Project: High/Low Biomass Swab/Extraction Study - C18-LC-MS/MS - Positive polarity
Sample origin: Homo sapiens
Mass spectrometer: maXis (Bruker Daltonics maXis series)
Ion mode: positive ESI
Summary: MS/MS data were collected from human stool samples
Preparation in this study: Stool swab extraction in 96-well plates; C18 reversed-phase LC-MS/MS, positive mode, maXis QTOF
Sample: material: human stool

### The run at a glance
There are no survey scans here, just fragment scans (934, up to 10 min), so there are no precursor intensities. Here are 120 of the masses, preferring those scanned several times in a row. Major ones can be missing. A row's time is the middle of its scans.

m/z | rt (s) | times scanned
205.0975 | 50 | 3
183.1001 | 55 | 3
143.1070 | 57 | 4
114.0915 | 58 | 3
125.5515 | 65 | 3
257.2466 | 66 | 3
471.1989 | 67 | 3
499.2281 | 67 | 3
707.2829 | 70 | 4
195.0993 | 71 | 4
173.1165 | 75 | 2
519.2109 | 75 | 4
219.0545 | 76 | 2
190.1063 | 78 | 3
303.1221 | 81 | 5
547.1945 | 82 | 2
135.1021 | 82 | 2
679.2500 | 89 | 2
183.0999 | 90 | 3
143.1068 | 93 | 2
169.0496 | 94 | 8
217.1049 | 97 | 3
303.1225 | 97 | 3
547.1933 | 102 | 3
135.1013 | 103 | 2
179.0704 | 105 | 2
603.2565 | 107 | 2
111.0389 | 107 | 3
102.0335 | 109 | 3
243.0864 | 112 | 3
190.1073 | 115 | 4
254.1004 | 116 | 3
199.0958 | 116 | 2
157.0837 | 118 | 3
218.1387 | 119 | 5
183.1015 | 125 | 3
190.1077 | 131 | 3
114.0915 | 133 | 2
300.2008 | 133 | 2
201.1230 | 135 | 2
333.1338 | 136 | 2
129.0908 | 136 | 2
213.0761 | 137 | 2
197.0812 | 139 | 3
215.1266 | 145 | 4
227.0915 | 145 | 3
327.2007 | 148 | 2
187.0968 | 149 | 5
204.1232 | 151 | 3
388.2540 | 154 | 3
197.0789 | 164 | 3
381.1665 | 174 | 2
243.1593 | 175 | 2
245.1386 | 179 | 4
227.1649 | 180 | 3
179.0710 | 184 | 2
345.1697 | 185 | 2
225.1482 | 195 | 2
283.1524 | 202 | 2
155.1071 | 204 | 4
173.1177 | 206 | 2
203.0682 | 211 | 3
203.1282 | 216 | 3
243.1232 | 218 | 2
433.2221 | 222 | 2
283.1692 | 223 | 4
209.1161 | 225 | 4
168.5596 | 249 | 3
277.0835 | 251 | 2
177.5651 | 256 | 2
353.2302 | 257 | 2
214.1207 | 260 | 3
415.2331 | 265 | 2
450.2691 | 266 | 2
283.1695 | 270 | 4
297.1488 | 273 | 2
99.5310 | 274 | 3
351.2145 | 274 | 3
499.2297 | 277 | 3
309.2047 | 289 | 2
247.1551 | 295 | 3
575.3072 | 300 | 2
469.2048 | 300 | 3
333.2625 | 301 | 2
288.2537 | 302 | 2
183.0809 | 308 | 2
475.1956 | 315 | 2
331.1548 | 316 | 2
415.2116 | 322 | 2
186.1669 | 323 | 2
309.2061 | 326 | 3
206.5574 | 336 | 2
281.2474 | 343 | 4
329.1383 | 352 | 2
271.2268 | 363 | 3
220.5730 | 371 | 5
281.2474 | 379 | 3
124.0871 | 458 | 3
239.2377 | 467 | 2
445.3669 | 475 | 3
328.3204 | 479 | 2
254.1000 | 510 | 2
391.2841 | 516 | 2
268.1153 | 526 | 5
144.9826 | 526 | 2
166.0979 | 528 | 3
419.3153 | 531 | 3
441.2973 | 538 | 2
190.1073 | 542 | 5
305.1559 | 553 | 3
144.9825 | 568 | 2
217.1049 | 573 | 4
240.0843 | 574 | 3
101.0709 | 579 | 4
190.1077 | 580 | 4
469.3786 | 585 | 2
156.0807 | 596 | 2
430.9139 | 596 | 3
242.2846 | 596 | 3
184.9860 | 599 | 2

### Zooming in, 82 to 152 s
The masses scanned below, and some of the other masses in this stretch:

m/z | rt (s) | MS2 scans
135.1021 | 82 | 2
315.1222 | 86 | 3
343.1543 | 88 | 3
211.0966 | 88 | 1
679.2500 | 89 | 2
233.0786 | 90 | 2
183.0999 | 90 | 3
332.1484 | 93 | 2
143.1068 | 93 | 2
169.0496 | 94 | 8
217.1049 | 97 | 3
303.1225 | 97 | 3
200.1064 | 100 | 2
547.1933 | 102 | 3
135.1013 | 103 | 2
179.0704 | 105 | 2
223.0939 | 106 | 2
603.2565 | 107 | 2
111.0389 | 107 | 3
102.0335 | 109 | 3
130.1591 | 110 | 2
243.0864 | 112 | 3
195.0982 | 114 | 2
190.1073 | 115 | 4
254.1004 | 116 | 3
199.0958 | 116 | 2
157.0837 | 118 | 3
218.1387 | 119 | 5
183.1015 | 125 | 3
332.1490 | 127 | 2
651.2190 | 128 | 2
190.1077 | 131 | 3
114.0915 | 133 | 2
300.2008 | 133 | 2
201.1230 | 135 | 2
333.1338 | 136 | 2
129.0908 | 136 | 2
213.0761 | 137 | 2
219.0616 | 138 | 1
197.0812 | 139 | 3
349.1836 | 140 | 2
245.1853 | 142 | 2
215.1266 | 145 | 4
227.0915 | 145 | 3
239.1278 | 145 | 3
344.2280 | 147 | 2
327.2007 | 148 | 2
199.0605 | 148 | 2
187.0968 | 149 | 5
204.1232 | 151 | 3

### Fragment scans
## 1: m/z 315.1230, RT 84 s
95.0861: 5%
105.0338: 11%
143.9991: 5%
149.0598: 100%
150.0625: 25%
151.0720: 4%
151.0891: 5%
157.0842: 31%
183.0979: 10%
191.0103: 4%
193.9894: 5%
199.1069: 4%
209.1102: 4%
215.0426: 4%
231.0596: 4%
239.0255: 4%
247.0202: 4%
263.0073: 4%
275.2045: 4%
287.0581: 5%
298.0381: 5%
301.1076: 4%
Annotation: [M+H]+ of C18H18O5; a weak lead is Diethylene glycol dibenzoate, O=C(OCCOCCOC(=O)c1ccccc1)c1ccccc1 or something close to it.
Peak assignments: m/z 95.0861 C7H11+; m/z 105.0338 C7H5O+; m/z 149.0598 C9H9O2+; m/z 301.1076 C17H17O5+ (loss of CH2)
Structure candidates for C18H18O5 [M+H]+, most likely first: Diethylene glycol dibenzoate, O=C(OCCOCCOC(=O)c1ccccc1)c1ccccc1 0.43; none of these 0.57

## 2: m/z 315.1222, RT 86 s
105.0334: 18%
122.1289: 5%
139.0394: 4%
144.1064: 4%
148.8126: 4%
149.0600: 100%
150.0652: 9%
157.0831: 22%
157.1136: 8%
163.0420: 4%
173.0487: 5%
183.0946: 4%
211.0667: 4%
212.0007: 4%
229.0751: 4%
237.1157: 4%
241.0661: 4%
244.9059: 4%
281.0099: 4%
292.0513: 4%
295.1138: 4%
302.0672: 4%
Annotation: [M+H]+ of C18H18O5; a weak lead is Diethylene glycol dibenzoate, O=C(OCCOCCOC(=O)c1ccccc1)c1ccccc1 or something close to it.
Peak assignments: m/z 105.0334 C7H5O+; m/z 139.0394 C7H7O3+; m/z 149.0600 C9H9O2+
Structure candidates for C18H18O5 [M+H]+, most likely first: Diethylene glycol dibenzoate, O=C(OCCOCCOC(=O)c1ccccc1)c1ccccc1 0.43; none of these 0.57

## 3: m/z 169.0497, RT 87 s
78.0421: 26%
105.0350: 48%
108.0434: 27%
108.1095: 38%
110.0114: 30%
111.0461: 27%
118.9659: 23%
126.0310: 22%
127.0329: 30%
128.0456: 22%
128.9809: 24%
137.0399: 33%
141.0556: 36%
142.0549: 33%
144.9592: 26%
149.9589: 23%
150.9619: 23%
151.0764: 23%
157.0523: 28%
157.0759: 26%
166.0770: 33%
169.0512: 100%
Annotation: Tentative composition C8H9O4+. A better scan would help confirm this. Much of the strong signal is not assigned to this ion.

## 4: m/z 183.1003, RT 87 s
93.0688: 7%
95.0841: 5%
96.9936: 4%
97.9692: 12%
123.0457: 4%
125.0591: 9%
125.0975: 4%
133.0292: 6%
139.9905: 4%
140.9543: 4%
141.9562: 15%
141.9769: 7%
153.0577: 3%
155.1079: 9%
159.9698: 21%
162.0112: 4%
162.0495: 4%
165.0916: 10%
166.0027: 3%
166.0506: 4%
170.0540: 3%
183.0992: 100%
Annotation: Unknown.

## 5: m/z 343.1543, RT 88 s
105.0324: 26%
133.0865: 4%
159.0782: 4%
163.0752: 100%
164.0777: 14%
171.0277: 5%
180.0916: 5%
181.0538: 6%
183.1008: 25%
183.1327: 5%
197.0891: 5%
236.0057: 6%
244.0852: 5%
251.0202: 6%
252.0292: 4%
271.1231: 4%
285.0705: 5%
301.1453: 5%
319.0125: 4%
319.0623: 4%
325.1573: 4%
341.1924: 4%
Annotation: Tentatively Di(propylene glycol) dibenzoate, CC(COCC(C)OC(=O)c1ccccc1)OC(=O)c1ccccc1 (C20H22O5, [M+H]+).
Peak assignments: m/z 105.0324 C7H5O+; m/z 163.0752 C10H11O2+; m/z 171.0277 C7H7O5+; m/z 183.1008 C10H15O3+; m/z 301.1453 C18H21O4+ (loss of C2H2O)
Structure candidates for C20H22O5 [M+H]+, most likely first: Di(propylene glycol) dibenzoate, CC(COCC(C)OC(=O)c1ccccc1)OC(=O)c1ccccc1 0.63; 2-(2-benzoyloxypropoxy)propyl benzoate, CC(COC(=O)c1ccccc1)OCC(C)OC(=O)c1ccccc1 0.09; 3-(3-benzoyloxypropoxy)propyl benzoate, O=C(OCCCOCCCOC(=O)c1ccccc1)c1ccccc1 0.06; none of these 0.22

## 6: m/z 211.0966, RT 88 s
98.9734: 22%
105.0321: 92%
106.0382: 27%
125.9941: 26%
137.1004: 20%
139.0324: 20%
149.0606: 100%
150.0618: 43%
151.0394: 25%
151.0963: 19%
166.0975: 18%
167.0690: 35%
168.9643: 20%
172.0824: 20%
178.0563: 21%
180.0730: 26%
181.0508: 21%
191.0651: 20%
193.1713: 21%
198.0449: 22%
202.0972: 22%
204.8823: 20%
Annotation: Tentative composition C11H15O4+. Much of the strong signal is not assigned to this ion.

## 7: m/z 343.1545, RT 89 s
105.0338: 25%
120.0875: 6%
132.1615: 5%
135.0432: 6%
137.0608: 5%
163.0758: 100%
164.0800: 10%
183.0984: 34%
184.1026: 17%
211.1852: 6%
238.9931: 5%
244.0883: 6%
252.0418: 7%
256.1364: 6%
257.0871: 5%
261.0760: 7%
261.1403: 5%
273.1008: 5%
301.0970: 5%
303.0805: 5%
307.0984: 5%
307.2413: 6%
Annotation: [M+H]+ of C20H22O5; probably Di(propylene glycol) dibenzoate, CC(COCC(C)OC(=O)c1ccccc1)OC(=O)c1ccccc1 or a near isomer.
Peak assignments: m/z 105.0338 C7H5O+; m/z 135.0432 C8H7O2+; m/z 137.0608 C8H9O2+; m/z 163.0758 C10H11O2+; m/z 261.0760 C14H13O5+ (loss of C6H10)
Structure candidates for C20H22O5 [M+H]+, most likely first: Di(propylene glycol) dibenzoate, CC(COCC(C)OC(=O)c1ccccc1)OC(=O)c1ccccc1 0.43; 2-(2-benzoyloxypropoxy)propyl benzoate, CC(COC(=O)c1ccccc1)OCC(C)OC(=O)c1ccccc1 0.05; 3-(3-benzoyloxypropoxy)propyl benzoate, O=C(OCCCOCCCOC(=O)c1ccccc1)c1ccccc1 0.05; none of these 0.47

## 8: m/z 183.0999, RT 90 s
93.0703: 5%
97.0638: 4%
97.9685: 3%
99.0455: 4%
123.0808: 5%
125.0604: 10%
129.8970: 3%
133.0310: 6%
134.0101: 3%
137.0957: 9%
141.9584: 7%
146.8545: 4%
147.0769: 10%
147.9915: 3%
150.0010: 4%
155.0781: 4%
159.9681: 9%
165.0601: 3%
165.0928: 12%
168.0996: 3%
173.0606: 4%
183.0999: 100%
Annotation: No confident match or formula.

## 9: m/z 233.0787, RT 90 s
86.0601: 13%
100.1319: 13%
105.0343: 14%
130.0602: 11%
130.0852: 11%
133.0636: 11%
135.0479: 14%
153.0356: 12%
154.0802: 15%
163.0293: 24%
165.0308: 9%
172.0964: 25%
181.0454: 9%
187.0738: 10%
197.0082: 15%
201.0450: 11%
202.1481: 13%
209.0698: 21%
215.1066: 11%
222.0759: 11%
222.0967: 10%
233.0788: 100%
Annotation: Composition C11H14NaO4+; not identified further. Another ion of the same compound would help confirm this. Much of the strong signal is not assigned to this ion.

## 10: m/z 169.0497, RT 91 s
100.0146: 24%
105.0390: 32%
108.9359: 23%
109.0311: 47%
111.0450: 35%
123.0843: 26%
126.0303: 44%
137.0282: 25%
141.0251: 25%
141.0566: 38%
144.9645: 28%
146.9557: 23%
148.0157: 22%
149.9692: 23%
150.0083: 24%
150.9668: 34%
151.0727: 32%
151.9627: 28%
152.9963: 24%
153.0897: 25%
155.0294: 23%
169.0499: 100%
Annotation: Tentative composition C8H9O4+. A better scan would help confirm this. Much of the strong signal is not assigned to this ion.

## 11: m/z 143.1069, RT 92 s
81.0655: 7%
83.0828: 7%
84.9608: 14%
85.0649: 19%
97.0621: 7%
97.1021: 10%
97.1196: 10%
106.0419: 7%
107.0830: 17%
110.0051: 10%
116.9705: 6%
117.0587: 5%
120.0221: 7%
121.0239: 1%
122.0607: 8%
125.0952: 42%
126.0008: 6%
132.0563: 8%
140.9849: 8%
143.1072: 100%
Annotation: Composition C8H15O2+; not identified further.

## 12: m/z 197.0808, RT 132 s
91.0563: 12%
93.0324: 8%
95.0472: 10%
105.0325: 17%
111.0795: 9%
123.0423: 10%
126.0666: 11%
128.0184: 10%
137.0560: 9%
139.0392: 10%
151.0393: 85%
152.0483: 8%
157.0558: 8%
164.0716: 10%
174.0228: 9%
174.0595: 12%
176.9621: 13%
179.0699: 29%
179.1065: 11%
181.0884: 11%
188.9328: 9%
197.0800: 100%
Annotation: Likely formula C10H12O4 ([M+H]+, ion C10H13O4+).
Peak assignments: m/z 93.0324 C6H5O+; m/z 105.0325 C7H5O+ (loss of C3H8O3); m/z 111.0795 C7H11O+ (loss of C3H2O3); m/z 139.0392 C7H7O3+ (loss of C3H6O); m/z 151.0393 C8H7O3+ (loss of C2H6O); m/z 179.0699 C10H11O3+ (loss of H2O); m/z 197.0800 C10H13O4+ precursor

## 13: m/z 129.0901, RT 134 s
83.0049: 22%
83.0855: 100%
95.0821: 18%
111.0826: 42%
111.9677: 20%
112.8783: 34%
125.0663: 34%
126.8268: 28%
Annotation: Tentative composition C7H13O2+.

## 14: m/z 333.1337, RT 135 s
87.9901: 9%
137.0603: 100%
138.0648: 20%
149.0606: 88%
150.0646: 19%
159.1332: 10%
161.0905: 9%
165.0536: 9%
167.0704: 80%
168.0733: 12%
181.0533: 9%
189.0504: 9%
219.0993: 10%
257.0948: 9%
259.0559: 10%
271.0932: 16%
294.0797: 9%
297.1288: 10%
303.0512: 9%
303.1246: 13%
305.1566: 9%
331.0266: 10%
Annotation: Composition C18H21O6+; not identified further.
Peak assignments: m/z 137.0603 C8H9O2+; m/z 149.0606 C9H9O2+; m/z 165.0536 C9H9O3+; m/z 167.0704 C9H11O3+; m/z 303.1246 C17H19O5+ (loss of CH2O)

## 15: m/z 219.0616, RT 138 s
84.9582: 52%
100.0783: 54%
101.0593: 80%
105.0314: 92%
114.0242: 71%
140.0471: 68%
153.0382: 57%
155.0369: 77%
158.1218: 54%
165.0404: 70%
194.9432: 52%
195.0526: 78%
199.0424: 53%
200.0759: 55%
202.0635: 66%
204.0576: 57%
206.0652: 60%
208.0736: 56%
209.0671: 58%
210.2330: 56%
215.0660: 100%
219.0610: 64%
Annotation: Comes out with scan 12, and the two masses fit one molecule, C10H12O4, as [M+H]+ there and [M+Na]+ here. The ion is then C10H12NaO4+.

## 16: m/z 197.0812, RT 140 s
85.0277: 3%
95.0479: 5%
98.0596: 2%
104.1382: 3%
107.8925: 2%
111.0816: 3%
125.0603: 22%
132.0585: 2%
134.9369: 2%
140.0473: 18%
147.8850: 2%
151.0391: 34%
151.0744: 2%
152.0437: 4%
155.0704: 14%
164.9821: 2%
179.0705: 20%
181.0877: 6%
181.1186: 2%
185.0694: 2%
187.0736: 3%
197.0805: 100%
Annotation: Composition C10H13O4+; not identified further.
Peak assignments: m/z 85.0277 C4H5O2+; m/z 95.0479 C6H7O+; m/z 111.0816 C7H11O+ (loss of C3H2O3); m/z 125.0603 C7H9O2+ (loss of C3H4O2); m/z 151.0391 C8H7O3+ (loss of C2H6O); m/z 151.0744 C9H11O2+ (loss of CH2O2); m/z 155.0704 C8H11O3+ (loss of C2H2O); m/z 179.0705 C10H11O3+ (loss of H2O); m/z 197.0805 C10H13O4+ precursor

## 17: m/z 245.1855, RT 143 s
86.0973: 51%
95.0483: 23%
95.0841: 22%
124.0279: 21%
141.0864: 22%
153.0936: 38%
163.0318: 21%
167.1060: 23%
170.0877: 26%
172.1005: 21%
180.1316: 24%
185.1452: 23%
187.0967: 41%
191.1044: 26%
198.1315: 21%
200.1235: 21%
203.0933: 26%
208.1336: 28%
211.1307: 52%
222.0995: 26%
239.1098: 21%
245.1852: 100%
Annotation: Tentative composition C12H25N2O3+. A better scan would help confirm this. Much of the strong signal is not assigned to this ion.

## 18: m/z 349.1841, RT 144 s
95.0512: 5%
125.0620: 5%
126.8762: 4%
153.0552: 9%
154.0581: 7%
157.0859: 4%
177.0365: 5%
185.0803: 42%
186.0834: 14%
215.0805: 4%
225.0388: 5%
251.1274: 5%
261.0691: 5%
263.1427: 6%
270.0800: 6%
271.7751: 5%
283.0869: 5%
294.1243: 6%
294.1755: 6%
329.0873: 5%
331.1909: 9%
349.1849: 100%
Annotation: Composition C14H30NaO8+; not identified further. Another ion of the same compound would help confirm this.

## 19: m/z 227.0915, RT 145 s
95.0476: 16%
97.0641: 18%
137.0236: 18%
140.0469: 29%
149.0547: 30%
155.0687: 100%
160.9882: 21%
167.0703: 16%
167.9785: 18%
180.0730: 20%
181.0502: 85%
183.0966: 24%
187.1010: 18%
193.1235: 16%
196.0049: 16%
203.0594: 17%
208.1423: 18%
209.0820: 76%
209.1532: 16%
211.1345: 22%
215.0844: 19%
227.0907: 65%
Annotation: Composition C11H15O5+; not identified further. Much of the strong signal is not assigned to this ion.

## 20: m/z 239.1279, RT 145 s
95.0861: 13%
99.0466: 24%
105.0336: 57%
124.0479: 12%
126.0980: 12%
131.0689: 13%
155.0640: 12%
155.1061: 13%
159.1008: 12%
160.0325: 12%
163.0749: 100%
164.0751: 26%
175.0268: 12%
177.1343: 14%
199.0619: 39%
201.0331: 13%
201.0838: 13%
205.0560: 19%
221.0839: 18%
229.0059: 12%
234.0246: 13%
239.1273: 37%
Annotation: Likely formula C13H18O4 ([M+H]+, ion C13H19O4+).

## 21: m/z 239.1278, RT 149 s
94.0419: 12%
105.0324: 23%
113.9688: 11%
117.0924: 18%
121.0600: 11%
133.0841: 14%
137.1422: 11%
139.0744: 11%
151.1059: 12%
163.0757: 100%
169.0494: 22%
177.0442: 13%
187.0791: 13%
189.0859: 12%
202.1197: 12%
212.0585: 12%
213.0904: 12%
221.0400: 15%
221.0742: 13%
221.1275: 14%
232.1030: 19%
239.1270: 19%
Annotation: Tentative composition C13H19O4+.

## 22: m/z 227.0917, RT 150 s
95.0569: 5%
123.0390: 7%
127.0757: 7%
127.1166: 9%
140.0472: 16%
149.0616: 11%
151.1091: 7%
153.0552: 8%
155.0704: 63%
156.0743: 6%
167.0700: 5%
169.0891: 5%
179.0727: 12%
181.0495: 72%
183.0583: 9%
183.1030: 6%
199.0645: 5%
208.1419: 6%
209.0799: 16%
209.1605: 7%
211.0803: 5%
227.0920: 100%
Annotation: Likely formula C11H14O5 ([M+H]+, ion C11H15O5+).
Peak assignments: m/z 127.0757 C7H11O2+; m/z 153.0552 C8H9O3+ (loss of C3H6O2); m/z 155.0704 C8H11O3+ (loss of C3H4O2); m/z 167.0700 C9H11O3+ (loss of C2H4O2); m/z 181.0495 C9H9O4+ (loss of C2H6O); m/z 183.1030 C10H15O3+ (loss of CO2); m/z 209.0799 C11H13O4+ (loss of H2O); m/z 227.0920 C11H15O5+ precursor
Structure candidates for C11H14O5 [M+H]+, most likely first: COc1cc(C(=O)CCO)cc(OC)c1O 0.20; ethyl 4-hydroxy-3,5-dimethoxybenzoate, CCOC(=O)c1cc(OC)c(O)c(OC)c1 0.07; ethyl 2,3-dihydroxy-4-methoxy-6-methylbenzoate, CCOC(=O)c1c(C)cc(OC)c(O)c1O 0.04; none of these 0.69

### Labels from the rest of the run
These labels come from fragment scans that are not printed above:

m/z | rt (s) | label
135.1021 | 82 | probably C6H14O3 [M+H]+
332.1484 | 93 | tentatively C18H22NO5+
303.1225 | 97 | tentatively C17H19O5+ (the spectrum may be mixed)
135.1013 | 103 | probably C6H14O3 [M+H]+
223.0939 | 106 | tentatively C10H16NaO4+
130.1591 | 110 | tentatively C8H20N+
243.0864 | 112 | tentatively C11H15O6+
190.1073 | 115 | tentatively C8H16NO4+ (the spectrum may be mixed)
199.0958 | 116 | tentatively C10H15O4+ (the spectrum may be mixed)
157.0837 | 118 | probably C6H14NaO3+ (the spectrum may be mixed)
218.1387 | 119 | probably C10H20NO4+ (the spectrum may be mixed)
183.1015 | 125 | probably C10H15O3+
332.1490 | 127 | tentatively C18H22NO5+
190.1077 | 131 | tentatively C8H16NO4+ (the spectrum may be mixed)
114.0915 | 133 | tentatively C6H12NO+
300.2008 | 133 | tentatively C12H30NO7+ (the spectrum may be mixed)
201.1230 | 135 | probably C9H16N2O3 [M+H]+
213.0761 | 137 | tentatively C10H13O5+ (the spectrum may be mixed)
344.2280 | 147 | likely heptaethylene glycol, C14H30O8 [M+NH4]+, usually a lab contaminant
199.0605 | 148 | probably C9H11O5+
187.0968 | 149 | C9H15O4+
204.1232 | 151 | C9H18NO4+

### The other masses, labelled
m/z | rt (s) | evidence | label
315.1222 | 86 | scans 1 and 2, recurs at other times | tentatively Diethylene glycol dibenzoate or an isomer, C18H18O5 [M+H]+, usually a lab contaminant (perhaps background, or a peak's tail)
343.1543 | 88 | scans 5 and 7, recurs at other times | likely Di(propylene glycol) dibenzoate or an isomer, C20H22O5 [M+H]+, usually a lab contaminant (perhaps background, or a peak's tail)
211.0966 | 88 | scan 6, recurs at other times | tentatively C11H15O4+ (the spectrum may be mixed) (perhaps background, or a peak's tail)
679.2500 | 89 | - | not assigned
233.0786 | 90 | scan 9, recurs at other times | probably C11H14NaO4+ (the spectrum may be mixed) (perhaps background, or a peak's tail)
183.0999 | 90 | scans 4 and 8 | not assigned
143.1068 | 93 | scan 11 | probably C8H15O2+
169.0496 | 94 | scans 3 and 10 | tentatively C8H9O4+ (the spectrum may be mixed)
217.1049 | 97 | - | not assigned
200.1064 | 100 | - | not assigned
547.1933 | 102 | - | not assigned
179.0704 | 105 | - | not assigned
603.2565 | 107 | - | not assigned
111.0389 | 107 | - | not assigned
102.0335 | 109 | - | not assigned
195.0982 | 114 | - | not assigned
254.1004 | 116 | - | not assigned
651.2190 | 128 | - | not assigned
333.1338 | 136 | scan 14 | C18H21O6+
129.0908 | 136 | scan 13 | tentatively C7H13O2+
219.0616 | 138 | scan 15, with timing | probably [M+Na]+ of the molecule that gives 197.0812 (C10H12O4)
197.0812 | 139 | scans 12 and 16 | probably C10H12O4 [M+H]+
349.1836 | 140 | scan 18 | probably C14H30NaO8+
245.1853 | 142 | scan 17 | tentatively C12H25N2O3+ (the spectrum may be mixed)
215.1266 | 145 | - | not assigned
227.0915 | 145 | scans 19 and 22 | probably C11H14O5 [M+H]+
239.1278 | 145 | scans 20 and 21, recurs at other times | probably C13H18O4 [M+H]+ (perhaps background, or a peak's tail)
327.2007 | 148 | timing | probably [M+H]+ of the molecule that gives 344.2280 (likely heptaethylene glycol), usually a lab contaminant

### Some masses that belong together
- At 139 s, 2 masses probably come from one molecule, C10H12O4: 197.0812 [M+H]+ and 219.0616 [M+Na]+.
- At 147 s, 2 masses probably come from one molecule, likely heptaethylene glycol (C14H30O8), usually a lab contaminant: 344.2280 [M+NH4]+ and 327.2007 [M+H]+.